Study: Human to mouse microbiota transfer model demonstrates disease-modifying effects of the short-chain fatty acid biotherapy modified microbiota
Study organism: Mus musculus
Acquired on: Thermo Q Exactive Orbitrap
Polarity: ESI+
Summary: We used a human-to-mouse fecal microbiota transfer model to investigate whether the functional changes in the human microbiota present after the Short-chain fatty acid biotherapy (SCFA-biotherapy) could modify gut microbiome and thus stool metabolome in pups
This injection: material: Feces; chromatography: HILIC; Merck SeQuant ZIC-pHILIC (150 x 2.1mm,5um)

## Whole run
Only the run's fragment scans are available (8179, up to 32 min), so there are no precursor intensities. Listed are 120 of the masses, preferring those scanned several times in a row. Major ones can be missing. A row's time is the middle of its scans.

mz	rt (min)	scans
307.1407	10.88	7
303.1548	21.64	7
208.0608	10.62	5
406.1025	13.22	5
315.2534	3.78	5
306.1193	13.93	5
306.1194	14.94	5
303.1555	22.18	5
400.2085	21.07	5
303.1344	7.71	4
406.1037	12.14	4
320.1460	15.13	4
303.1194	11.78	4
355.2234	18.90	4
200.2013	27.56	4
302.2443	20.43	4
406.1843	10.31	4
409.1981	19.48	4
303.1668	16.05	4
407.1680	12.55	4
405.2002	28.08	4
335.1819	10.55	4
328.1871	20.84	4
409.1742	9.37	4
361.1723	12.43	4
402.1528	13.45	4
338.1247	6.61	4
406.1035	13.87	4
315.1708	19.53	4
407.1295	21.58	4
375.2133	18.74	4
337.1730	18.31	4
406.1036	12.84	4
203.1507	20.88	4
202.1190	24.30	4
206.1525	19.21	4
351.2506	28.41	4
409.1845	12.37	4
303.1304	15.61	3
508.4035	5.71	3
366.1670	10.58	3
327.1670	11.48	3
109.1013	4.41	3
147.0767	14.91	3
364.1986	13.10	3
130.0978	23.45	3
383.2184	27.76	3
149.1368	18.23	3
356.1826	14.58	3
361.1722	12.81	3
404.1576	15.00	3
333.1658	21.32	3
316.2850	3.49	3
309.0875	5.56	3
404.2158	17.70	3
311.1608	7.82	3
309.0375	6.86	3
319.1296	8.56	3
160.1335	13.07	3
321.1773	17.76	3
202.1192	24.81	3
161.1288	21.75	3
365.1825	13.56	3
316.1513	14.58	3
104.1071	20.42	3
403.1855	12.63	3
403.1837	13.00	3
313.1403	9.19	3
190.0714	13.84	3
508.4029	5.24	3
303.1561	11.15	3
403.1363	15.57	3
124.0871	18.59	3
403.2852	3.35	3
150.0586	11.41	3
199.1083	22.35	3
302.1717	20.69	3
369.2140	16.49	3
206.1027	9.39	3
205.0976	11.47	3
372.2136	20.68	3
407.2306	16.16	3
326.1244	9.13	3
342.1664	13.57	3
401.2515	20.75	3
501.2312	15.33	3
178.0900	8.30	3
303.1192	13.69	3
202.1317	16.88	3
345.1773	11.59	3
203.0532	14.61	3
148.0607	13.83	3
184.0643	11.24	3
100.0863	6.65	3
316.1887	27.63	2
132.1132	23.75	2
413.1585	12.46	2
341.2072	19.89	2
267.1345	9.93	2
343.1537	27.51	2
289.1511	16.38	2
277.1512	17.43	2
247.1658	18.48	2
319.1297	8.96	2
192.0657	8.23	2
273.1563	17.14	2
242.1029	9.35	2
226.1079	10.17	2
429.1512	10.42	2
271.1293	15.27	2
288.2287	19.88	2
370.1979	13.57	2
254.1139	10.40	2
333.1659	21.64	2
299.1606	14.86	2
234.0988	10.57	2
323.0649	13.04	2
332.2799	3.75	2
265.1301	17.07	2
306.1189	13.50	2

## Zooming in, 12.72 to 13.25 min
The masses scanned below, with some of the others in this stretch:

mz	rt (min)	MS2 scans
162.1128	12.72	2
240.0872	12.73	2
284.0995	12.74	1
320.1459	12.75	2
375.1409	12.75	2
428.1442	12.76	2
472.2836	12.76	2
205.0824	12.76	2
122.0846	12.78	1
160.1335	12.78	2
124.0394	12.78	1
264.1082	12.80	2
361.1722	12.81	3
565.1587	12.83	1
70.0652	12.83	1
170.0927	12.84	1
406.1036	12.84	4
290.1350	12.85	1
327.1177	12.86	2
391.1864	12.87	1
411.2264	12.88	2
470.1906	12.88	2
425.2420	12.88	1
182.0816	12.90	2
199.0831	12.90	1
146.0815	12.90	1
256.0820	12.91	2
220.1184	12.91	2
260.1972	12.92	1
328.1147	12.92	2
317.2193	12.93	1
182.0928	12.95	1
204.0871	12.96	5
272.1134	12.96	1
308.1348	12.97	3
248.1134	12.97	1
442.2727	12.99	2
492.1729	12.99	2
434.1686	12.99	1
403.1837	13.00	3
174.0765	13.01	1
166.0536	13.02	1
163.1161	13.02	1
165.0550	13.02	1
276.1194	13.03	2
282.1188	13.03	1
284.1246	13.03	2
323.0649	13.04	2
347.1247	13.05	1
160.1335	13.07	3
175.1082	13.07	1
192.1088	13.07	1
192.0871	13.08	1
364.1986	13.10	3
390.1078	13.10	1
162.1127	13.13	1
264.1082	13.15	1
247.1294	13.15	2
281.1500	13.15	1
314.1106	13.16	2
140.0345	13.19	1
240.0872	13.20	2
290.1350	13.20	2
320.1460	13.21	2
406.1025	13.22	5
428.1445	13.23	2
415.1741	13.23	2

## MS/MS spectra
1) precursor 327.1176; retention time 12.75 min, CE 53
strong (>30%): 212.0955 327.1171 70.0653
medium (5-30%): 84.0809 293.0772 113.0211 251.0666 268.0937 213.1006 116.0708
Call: By mass alone: 116.0708 C5H10NO2+, 84.0809 C5H10N+, 70.0653 C4H8N+. Often a marker: 84.0809 (lysine or pipecolate immonium), 70.0653 (proline immonium); isomers are possible. The spectrum may be mixed.

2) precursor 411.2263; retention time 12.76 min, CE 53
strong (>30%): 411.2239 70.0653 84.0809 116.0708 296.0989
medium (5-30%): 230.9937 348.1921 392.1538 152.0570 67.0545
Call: By mass alone: 116.0708 C5H10NO2+, 84.0809 C5H10N+, 70.0653 C4H8N+, 67.0545 C5H7+. Often a marker: 84.0809 (lysine or pipecolate immonium), 70.0653 (proline immonium); isomers are possible. The spectrum may be mixed.

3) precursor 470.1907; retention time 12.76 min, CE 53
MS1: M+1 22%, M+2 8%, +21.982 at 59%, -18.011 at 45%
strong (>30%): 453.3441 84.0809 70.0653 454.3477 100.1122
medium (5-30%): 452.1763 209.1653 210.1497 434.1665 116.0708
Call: By mass alone: 116.0708 C5H10NO2+, 100.1122 C6H14N+, 84.0809 C5H10N+, 70.0653 C4H8N+. Often a marker: 84.0809 (lysine or pipecolate immonium), 70.0653 (proline immonium); isomers are possible.

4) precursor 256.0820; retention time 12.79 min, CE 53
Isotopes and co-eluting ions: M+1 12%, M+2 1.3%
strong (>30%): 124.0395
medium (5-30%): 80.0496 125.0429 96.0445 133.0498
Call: [M]+ of C11H14NO6, probably ribosylnicotinic acid, O=C([O-])c1ccc[n+](C2OC(CO)C(O)C2O)c1. Class: Organooxygen compounds.
Peak formulas, by exact mass: 133.0498 C5H9O4+ from *C1OC(CO)C(O)C1O; 124.0395 C6H6NO2+ from *[n+]1cccc(C(=O)[O-])c1; 96.0445 C5H6NO+; 80.0496 C5H6N+
Ranked candidates for C11H13NO6 [M]+: 0.82 ribosylnicotinic acid, O=C([O-])c1ccc[n+](C2OC(CO)C(O)C2O)c1; 0.18 none of these

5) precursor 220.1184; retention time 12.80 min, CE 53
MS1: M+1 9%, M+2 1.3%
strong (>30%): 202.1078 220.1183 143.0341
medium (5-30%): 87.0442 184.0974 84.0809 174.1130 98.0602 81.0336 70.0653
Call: Ion C9H18NO5+, likely [M+H]+ of C9H17NO5; structure open.
Peak formulas, by exact mass: 220.1183 precursor; 202.1078 C9H16NO4+ (loss of H2O); 184.0974 C9H14NO3+ (loss of 2 H2O); 174.1130 C8H16NO3+ (loss of CH2O2); 143.0341 C6H7O4+; 98.0602 C5H8NO+; 87.0442 C4H7O2+; 84.0809 C5H10N+; 81.0336 C5H5O+; 70.0653 C4H8N+
Ranked candidates for C9H17NO5 [M+H]+: 0.21 Hyacinthacine c4, CC1C(O)C(O)C2C(O)C(O)C(CO)N12; 0.05 O=C(O)C1CCCN1CC(O)C(O)CO; 0.74 none of these

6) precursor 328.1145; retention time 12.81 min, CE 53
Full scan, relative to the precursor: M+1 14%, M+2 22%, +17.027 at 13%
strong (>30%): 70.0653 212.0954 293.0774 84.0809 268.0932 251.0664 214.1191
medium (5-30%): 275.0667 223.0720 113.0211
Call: Ion formula probably C13H18N3O7+.
Peak formulas, by exact mass: 293.0774 C13H13N2O6+ (loss of H2O + NH3); 275.0667 C13H11N2O5+ (loss of 2 H2O + NH3); 268.0932 C11H14N3O5+ (loss of C2H4O2); 251.0664 C11H11N2O5+ (loss of C2H7NO2); 223.0720 C10H11N2O4+; 214.1191 C9H16N3O3+; 84.0809 C5H10N+; 70.0653 C4H8N+

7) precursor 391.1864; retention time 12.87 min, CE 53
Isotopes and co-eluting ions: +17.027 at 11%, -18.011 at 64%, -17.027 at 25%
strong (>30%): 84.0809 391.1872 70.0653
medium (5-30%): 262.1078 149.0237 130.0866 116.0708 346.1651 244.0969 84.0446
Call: Precursor loses CH3NO to 346.1651. By mass alone: 130.0866 C6H12NO2+, 116.0708 C5H10NO2+, 84.0809 C5H10N+, 84.0446 C4H6NO+, 70.0653 C4H8N+. Often a marker: 84.0809 (lysine or pipecolate immonium), 70.0653 (proline immonium); isomers are possible. Candidate ion formulas, none certain: C20H27N2O6+, score 0.24.

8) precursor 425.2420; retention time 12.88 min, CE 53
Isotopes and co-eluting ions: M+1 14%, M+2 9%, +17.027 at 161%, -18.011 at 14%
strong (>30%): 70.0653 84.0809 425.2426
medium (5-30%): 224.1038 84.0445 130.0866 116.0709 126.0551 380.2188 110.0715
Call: By mass alone: 130.0866 C6H12NO2+, 126.0551 C6H8NO2+, 116.0709 C5H10NO2+, 110.0715 C5H8N3+, 84.0809 C5H10N+, 84.0445 C4H6NO+, 70.0653 C4H8N+. Often a marker: 84.0809 (lysine or pipecolate immonium), 84.0445 (glutamate or glutamine fragment), 70.0653 (proline immonium); isomers are possible.

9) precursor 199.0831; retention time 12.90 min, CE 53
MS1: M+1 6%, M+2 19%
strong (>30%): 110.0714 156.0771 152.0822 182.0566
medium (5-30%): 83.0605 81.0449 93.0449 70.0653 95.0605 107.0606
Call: [M+H]+ of C7H10N4O3, probably 2-(carbamoylamino)-3-(1H-imidazol-5-yl)propanoic acid, NC(=O)NC(Cc1cnc[nH]1)C(=O)O.
Peak formulas, by exact mass: 182.0566 C7H8N3O3+ (loss of NH3); 156.0771 C6H10N3O2+ (loss of HNCO); 110.0714 C5H8N3+ histidine immonium; 107.0606 C6H7N2+ (loss of CH4N2O3); 95.0605 C5H7N2+; 93.0449 C5H5N2+; 83.0605 C4H7N2+ from *Cc1cnc[nH]1; 81.0449 C4H5N2+ from *Cc1cnc[nH]1; 70.0653 C4H8N+
Ranked candidates for C7H10N4O3 [M+H]+: 0.71 2-(carbamoylamino)-3-(1H-imidazol-5-yl)propanoic acid, NC(=O)NC(Cc1cnc[nH]1)C(=O)O; 0.29 none of these

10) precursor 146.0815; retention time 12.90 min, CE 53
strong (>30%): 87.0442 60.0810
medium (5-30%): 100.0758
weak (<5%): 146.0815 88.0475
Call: Ion C6H12NO3+, likely [M+H]+ of C6H11NO3; structure open. The spectrum may be mixed.
Peak formulas, by exact mass: 146.0815 precursor; 100.0758 C5H10NO+ (loss of CH2O2); 87.0442 C4H7O2+ (loss of C2H5NO); 60.0810 C3H10N+ (loss of C3H2O3)

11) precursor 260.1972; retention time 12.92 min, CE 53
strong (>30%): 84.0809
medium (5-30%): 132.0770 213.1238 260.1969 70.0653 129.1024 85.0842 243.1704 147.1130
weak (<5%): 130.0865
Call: Ion C12H26N3O3+, likely [M+H]+ of C12H25N3O3; structure open.
Peak formulas, by exact mass: 260.1969 precursor; 243.1704 C12H23N2O3+ (loss of NH3); 147.1130 C6H15N2O2+; 132.0770 C4H10N3O2+; 130.0865 C6H12NO2+; 129.1024 C6H13N2O+; 84.0809 C5H10N+; 70.0653 C4H8N+

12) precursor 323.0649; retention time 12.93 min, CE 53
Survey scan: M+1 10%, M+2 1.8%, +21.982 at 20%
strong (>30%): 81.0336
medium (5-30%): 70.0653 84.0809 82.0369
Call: Ion C10H16N2O8P+, likely [M+H]+ of C10H15N2O8P; structure open.
Peak formulas, by exact mass: 84.0809 C5H10N+; 81.0336 C5H5O+; 70.0653 C4H8N+

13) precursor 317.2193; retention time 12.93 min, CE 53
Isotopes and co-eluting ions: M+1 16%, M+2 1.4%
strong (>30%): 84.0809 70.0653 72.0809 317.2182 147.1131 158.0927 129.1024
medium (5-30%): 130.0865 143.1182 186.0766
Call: Ion C14H29N4O4+, likely [M+H]+ of C14H28N4O4; structure open.
Peak formulas, by exact mass: 317.2182 precursor; 186.0766 C8H12NO4+; 158.0927 C6H12N3O2+; 147.1131 C6H15N2O2+; 143.1182 C7H15N2O+; 130.0865 C6H12NO2+; 129.1024 C6H13N2O+; 84.0809 C5H10N+; 72.0809 C4H10N+; 70.0653 C4H8N+
Ranked candidates for C14H28N4O4 [M+H]+: 0.31 alanylvalyllysine, CC(N)C(=O)NC(C(=O)NC(CCCCN)C(=O)O)C(C)C; 0.06 glycylleucyllysine, CC(C)CC(NC(=O)CN)C(=O)NC(CCCCN)C(=O)O; 0.05 glycylisoleucyllysine, CCC(C)C(NC(=O)CN)C(=O)NC(CCCCN)C(=O)O; 0.04 Lys-Val-Ala, CC(NC(=O)C(NC(=O)C(N)CCCCN)C(C)C)C(=O)O; 0.04 valylalanyllysine, CC(NC(=O)C(N)C(C)C)C(=O)NC(CCCCN)C(=O)O; 0.50 none of these

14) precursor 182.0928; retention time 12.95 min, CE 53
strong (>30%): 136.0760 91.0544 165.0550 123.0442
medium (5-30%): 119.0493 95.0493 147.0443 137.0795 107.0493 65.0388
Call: Ion formula probably C8H12N3O2+. The spectrum may be mixed.

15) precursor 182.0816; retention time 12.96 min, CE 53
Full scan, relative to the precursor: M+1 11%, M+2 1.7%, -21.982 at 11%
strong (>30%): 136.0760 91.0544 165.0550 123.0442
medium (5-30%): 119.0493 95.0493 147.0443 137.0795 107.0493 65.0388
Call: Putatively Tyrosine (C9H11NO3, [M+H]+): NC(Cc1ccc(O)cc1)C(=O)O.
Peak formulas, by exact mass: 165.0550 C9H9O3+ (loss of NH3); 147.0443 C9H7O2+ (loss of H2O + NH3); 136.0760 C8H10NO+ (loss of CH2O2); 123.0442 C7H7O2+ (loss of C2H5NO); 119.0493 C8H7O+ (loss of CH5NO2); 107.0493 C7H7O+ (loss of C2H5NO2); 95.0493 C6H7O+ (loss of C3H5NO2); 91.0544 C7H7+ (loss of C2H5NO3); 65.0388 C5H5+

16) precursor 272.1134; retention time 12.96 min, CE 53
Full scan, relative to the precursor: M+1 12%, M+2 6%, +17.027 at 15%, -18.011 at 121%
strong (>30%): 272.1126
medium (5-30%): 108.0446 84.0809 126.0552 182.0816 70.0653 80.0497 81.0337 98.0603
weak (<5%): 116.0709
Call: The ion is C12H18NO6+.
Peak formulas, by exact mass: 272.1126 precursor; 182.0816 C9H12NO3+ (loss of C3H6O3); 126.0552 C6H8NO2+; 116.0709 C5H10NO2+; 108.0446 C6H6NO+; 98.0603 C5H8NO+; 84.0809 C5H10N+; 81.0337 C5H5O+; 80.0497 C5H6N+; 70.0653 C4H8N+

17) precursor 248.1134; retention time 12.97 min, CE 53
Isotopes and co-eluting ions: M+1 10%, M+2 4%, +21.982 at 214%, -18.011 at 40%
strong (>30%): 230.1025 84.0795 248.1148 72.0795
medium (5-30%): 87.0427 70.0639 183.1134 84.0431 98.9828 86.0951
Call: Ion formula probably C10H18NO6+. This spectrum alone may not be enough to confirm it.

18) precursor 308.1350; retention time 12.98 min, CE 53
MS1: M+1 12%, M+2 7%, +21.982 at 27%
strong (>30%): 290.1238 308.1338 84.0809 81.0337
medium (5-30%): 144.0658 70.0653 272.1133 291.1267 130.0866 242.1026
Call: Ion C12H22NO8+, likely [M+H]+ of C12H21NO8; structure open.
Peak formulas, by exact mass: 308.1338 precursor; 290.1238 C12H20NO7+ (loss of H2O); 272.1133 C12H18NO6+ (loss of 2 H2O); 242.1026 C11H16NO5+; 144.0658 C6H10NO3+; 130.0866 C6H12NO2+; 84.0809 C5H10N+; 81.0337 C5H5O+; 70.0653 C4H8N+

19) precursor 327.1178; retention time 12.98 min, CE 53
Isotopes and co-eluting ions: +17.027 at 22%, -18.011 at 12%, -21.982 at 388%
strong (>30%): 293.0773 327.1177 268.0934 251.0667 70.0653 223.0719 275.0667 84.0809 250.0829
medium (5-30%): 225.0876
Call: By mass alone: 84.0809 C5H10N+, 70.0653 C4H8N+. Often a marker: 84.0809 (lysine or pipecolate immonium), 70.0653 (proline immonium); isomers are possible.

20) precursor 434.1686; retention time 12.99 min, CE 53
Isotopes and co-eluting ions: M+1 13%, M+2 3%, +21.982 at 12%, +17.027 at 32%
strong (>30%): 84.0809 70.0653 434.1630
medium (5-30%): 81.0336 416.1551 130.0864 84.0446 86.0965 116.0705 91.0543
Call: By mass alone: 130.0864 C6H12NO2+, 116.0705 C5H10NO2+, 91.0543 C7H7+, 86.0965 C5H12N+, 84.0809 C5H10N+, 84.0446 C4H6NO+, 81.0336 C5H5O+, 70.0653 C4H8N+. Often a marker: 91.0543 (benzyl or tropylium), 86.0965 (leucine or isoleucine immonium), 84.0809 (lysine or pipecolate immonium); isomers are possible.

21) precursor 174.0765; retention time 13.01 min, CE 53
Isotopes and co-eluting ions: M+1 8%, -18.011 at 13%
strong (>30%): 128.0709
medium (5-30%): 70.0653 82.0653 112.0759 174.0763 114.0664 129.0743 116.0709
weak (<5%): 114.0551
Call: Ion C7H12NO4+, likely [M+H]+ of C7H11NO4; structure open.
Peak formulas, by exact mass: 174.0763 precursor; 128.0709 C6H10NO2+ (loss of CH2O2); 116.0709 C5H10NO2+ (loss of C2H2O2); 114.0551 C5H8NO2+ (loss of C2H4O2); 112.0759 C6H10NO+ (loss of CH2O3); 82.0653 C5H8N+ (loss of C2H4O4); 70.0653 C4H8N+

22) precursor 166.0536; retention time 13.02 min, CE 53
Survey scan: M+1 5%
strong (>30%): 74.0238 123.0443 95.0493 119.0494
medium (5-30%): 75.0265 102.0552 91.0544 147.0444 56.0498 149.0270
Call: [M+H]+ of C5H11NO3S, probably Methionine sulfoxide, C[S+]([O-])CCC(N)C(=O)O. Much of the strong signal is not assigned to this ion.

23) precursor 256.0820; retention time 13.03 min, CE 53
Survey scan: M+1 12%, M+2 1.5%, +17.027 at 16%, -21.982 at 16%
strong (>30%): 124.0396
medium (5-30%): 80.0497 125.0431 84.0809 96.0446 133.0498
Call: The ion is C11H14NO6+.
Peak formulas, by exact mass: 133.0498 C5H9O4+; 124.0396 C6H6NO2+; 96.0446 C5H6NO+; 84.0809 C5H10N+; 80.0497 C5H6N+

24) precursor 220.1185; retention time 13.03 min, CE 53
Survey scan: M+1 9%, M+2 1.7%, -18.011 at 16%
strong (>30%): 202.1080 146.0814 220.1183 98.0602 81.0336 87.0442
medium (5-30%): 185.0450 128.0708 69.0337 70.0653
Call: Ion C9H18NO5+, likely [M+H]+ of C9H17NO5; structure open.
Peak formulas, by exact mass: 220.1183 precursor; 202.1080 C9H16NO4+ (loss of H2O); 146.0814 C6H12NO3+ (loss of C3H6O2); 128.0708 C6H10NO2+ (loss of C3H8O3); 98.0602 C5H8NO+; 87.0442 C4H7O2+; 81.0336 C5H5O+; 70.0653 C4H8N+; 69.0337 C4H5O+
Ranked candidates for C9H17NO5 [M+H]+: 0.16 O=C(O)CCCN1CC(O)C(O)C1CO; 0.10 Hyacinthacine c4, CC1C(O)C(O)C2C(O)C(O)C(CO)N12; 0.04 OCC1C(O)CN2C(CO)C(O)C(O)C12; 0.70 none of these

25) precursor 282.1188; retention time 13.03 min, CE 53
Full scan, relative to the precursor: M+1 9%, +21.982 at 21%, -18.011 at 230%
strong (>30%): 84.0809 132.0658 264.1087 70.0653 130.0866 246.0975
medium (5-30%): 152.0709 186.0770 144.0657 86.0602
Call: Ion C10H20NO8+, likely [M+H]+ of C10H19NO8; structure open.
Peak formulas, by exact mass: 264.1087 C10H18NO7+ (loss of H2O); 246.0975 C10H16NO6+ (loss of 2 H2O); 186.0770 C8H12NO4+; 152.0709 C8H10NO2+; 144.0657 C6H10NO3+; 132.0658 C5H10NO3+; 130.0866 C6H12NO2+; 86.0602 C4H8NO+; 84.0809 C5H10N+; 70.0653 C4H8N+
Ranked candidates for C10H19NO8 [M+H]+: 0.08 N-(1-Deoxy-1-fructosyl)threonine, CC(O)C(NCC1(O)OC(CO)C(O)C1O)C(=O)O; 0.07 CC(O)C(NCC(=O)C(O)C(O)C(O)CO)C(=O)O; 0.05 CC(O)C(NCC1(O)OCC(O)C(O)C1O)C(=O)O; 0.80 none of these

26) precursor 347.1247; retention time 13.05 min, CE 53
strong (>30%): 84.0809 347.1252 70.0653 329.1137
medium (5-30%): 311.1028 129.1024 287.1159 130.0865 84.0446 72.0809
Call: Precursor loses H2O to 329.1137. By mass alone: 130.0865 C6H12NO2+, 129.1024 C6H13N2O+, 84.0809 C5H10N+, 84.0446 C4H6NO+, 72.0809 C4H10N+, 70.0653 C4H8N+. Often a marker: 84.0809 (lysine or pipecolate immonium), 84.0446 (glutamate or glutamine fragment), 70.0653 (proline immonium); isomers are possible. The spectrum may be mixed.

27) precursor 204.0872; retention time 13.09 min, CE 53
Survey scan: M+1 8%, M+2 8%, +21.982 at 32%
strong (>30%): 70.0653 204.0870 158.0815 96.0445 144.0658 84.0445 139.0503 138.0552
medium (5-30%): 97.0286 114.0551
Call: The ion is C8H14NO5+.
Peak formulas, by exact mass: 204.0870 precursor; 158.0815 C7H12NO3+ (loss of CH2O2); 144.0658 C6H10NO3+ (loss of C2H4O2); 138.0552 C7H8NO2+; 114.0551 C5H8NO2+ (loss of C3H6O3); 97.0286 C5H5O2+; 96.0445 C5H6NO+; 84.0445 C4H6NO+; 70.0653 C4H8N+

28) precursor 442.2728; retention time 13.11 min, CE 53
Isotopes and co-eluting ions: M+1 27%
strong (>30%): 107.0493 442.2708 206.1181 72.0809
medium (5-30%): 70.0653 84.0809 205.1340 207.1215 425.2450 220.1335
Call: Ion C25H36N3O4+, likely [M+H]+ of C25H35N3O4; structure open. Class: Phenols.
Peak formulas, by exact mass: 442.2708 precursor; 425.2450 C25H33N2O4+ (loss of NH3); 220.1335 C13H18NO2+; 206.1181 C12H16NO2+; 205.1340 C12H17N2O+; 107.0493 C7H7O+; 84.0809 C5H10N+; 72.0809 C4H10N+; 70.0653 C4H8N+
Ranked candidates for C25H35N3O4 [M+H]+: 0.17 NCCCCN(CCCNC(=O)CCc1ccc(O)cc1)C(=O)CCc1ccc(O)cc1 (in silico); 0.03 O=C(CCc1ccc(O)cc1)NCCCCNCCCNC(=O)CCc1ccc(O)cc1 (in silico); 0.80 none of these

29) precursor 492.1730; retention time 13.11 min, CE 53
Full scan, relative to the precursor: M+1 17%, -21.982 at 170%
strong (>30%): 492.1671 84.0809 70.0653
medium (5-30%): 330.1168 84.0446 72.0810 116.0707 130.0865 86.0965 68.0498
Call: By mass alone: 130.0865 C6H12NO2+, 116.0707 C5H10NO2+, 86.0965 C5H12N+, 84.0809 C5H10N+, 84.0446 C4H6NO+, 72.0810 C4H10N+, 70.0653 C4H8N+, 68.0498 C4H6N+. Often a marker: 84.0809 (lysine or pipecolate immonium), 84.0446 (glutamate or glutamine fragment), 70.0653 (proline immonium); isomers are possible.

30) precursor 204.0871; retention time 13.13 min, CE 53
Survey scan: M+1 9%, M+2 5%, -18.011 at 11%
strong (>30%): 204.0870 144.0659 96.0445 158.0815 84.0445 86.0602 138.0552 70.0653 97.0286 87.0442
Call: The ion is C8H14NO5+.
Peak formulas, by exact mass: 204.0870 precursor; 158.0815 C7H12NO3+ (loss of CH2O2); 144.0659 C6H10NO3+ (loss of C2H4O2); 138.0552 C7H8NO2+; 97.0286 C5H5O2+; 96.0445 C5H6NO+; 87.0442 C4H7O2+; 86.0602 C4H8NO+; 84.0445 C4H6NO+; 70.0653 C4H8N+

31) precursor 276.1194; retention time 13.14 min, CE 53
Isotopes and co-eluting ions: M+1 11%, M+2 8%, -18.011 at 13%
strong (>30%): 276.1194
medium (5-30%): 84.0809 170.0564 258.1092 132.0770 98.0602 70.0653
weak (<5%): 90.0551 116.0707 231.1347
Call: The ion is C10H18N3O6+. Class: Carboxylic acids and derivatives.
Peak formulas, by exact mass: 276.1194 precursor; 258.1092 C10H16N3O5+ (loss of H2O); 170.0564 C6H8N3O3+; 132.0770 C4H10N3O2+; 116.0707 C5H10NO2+; 98.0602 C5H8NO+; 90.0551 C3H8NO2+; 84.0809 C5H10N+; 70.0653 C4H8N+

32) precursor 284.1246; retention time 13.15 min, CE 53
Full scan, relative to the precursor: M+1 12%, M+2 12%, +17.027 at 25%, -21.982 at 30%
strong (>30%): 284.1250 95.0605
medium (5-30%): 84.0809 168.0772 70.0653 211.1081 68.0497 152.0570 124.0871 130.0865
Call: Ion formula probably C12H18N3O5+.
Peak formulas, by exact mass: 284.1250 precursor; 211.1081 C10H15N2O3+ (loss of C2H3NO2); 168.0772 C7H10N3O2+; 130.0865 C6H12NO2+; 124.0871 C6H10N3+; 95.0605 C5H7N2+; 84.0809 C5H10N+; 70.0653 C4H8N+; 68.0497 C4H6N+

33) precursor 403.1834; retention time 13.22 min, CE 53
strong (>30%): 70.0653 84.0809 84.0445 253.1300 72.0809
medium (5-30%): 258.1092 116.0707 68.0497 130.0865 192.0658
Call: Candidate ion formulas, none certain: C16H27N4O8+, score 0.67. If right, neutral C16H26N4O8, [M+H]+. Assuming C16H27N4O8+: assigned ions: 258.1092 C10H16N3O5+, 253.1300 C11H17N4O3+, 192.0658 C10H10NO3+, 130.0865 C6H12NO2+, 116.0707 C5H10NO2+, 84.0809 C5H10N+, 84.0445 C4H6NO+, 72.0809 C4H10N+, 70.0653 C4H8N+, 68.0497 C4H6N+. The spectrum may be mixed.

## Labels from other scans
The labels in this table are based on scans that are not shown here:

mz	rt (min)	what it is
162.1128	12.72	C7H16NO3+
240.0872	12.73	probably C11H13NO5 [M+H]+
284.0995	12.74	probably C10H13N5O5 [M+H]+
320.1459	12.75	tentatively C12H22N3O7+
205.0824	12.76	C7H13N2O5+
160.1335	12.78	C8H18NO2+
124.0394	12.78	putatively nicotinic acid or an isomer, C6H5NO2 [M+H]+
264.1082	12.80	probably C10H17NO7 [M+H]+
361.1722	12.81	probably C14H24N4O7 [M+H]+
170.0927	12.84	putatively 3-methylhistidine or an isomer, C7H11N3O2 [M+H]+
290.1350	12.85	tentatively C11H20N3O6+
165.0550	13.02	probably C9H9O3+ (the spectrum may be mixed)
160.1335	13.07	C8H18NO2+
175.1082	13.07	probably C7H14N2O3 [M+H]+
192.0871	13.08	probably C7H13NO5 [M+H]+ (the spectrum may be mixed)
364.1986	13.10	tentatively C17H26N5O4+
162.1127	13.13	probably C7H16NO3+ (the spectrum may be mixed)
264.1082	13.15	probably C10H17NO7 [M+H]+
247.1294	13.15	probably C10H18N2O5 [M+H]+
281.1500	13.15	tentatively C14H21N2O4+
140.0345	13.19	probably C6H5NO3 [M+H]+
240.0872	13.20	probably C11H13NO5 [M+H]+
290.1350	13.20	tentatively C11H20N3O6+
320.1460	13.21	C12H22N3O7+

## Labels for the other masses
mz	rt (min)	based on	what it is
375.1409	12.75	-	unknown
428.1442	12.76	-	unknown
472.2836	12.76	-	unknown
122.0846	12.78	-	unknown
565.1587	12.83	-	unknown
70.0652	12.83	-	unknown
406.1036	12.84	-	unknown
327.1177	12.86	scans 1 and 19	unknown
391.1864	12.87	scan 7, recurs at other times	unknown (perhaps background, or a peak's tail)
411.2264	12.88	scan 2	unknown
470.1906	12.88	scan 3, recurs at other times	unknown (perhaps background, or a peak's tail)
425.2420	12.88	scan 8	unknown
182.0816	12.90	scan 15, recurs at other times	putatively Tyrosine, C9H11NO3 [M+H]+ (perhaps background, or a peak's tail)
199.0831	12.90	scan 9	likely 2-(carbamoylamino)-3-(1H-imidazol-5-yl)propanoic acid, C7H10N4O3 [M+H]+
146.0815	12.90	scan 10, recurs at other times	probably C6H11NO3 [M+H]+ (the spectrum may be mixed) (perhaps background, or a peak's tail)
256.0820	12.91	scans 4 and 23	likely ribosylnicotinic acid, C11H14NO6 [M]+
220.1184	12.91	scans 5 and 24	probably C9H17NO5 [M+H]+
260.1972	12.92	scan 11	probably C12H25N3O3 [M+H]+
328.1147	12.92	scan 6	tentatively C13H18N3O7+
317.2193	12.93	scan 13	probably C14H28N4O4 [M+H]+
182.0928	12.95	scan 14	tentatively C8H12N3O2+ (the spectrum may be mixed)
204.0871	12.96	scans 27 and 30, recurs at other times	C8H14NO5+ (perhaps background, or a peak's tail)
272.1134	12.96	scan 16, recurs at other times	C12H18NO6+ (perhaps background, or a peak's tail)
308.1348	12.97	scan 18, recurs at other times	probably C12H21NO8 [M+H]+ (perhaps background, or a peak's tail)
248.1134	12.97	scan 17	tentatively C10H18NO6+
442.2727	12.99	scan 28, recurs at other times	probably C25H35N3O4 [M+H]+ (perhaps background, or a peak's tail)
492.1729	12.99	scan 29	unknown
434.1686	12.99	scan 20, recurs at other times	unknown (perhaps background, or a peak's tail)
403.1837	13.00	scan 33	unknown
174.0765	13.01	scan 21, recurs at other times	probably C7H11NO4 [M+H]+ (perhaps background, or a peak's tail)
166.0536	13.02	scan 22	likely Methionine sulfoxide, C5H11NO3S [M+H]+ (the spectrum may be mixed)
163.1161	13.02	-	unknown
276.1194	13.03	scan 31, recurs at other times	C10H18N3O6+ (perhaps background, or a peak's tail)
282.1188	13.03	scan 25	probably C10H19NO8 [M+H]+
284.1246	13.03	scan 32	tentatively C12H18N3O5+
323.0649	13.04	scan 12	probably C10H15N2O8P [M+H]+
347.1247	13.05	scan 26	unknown
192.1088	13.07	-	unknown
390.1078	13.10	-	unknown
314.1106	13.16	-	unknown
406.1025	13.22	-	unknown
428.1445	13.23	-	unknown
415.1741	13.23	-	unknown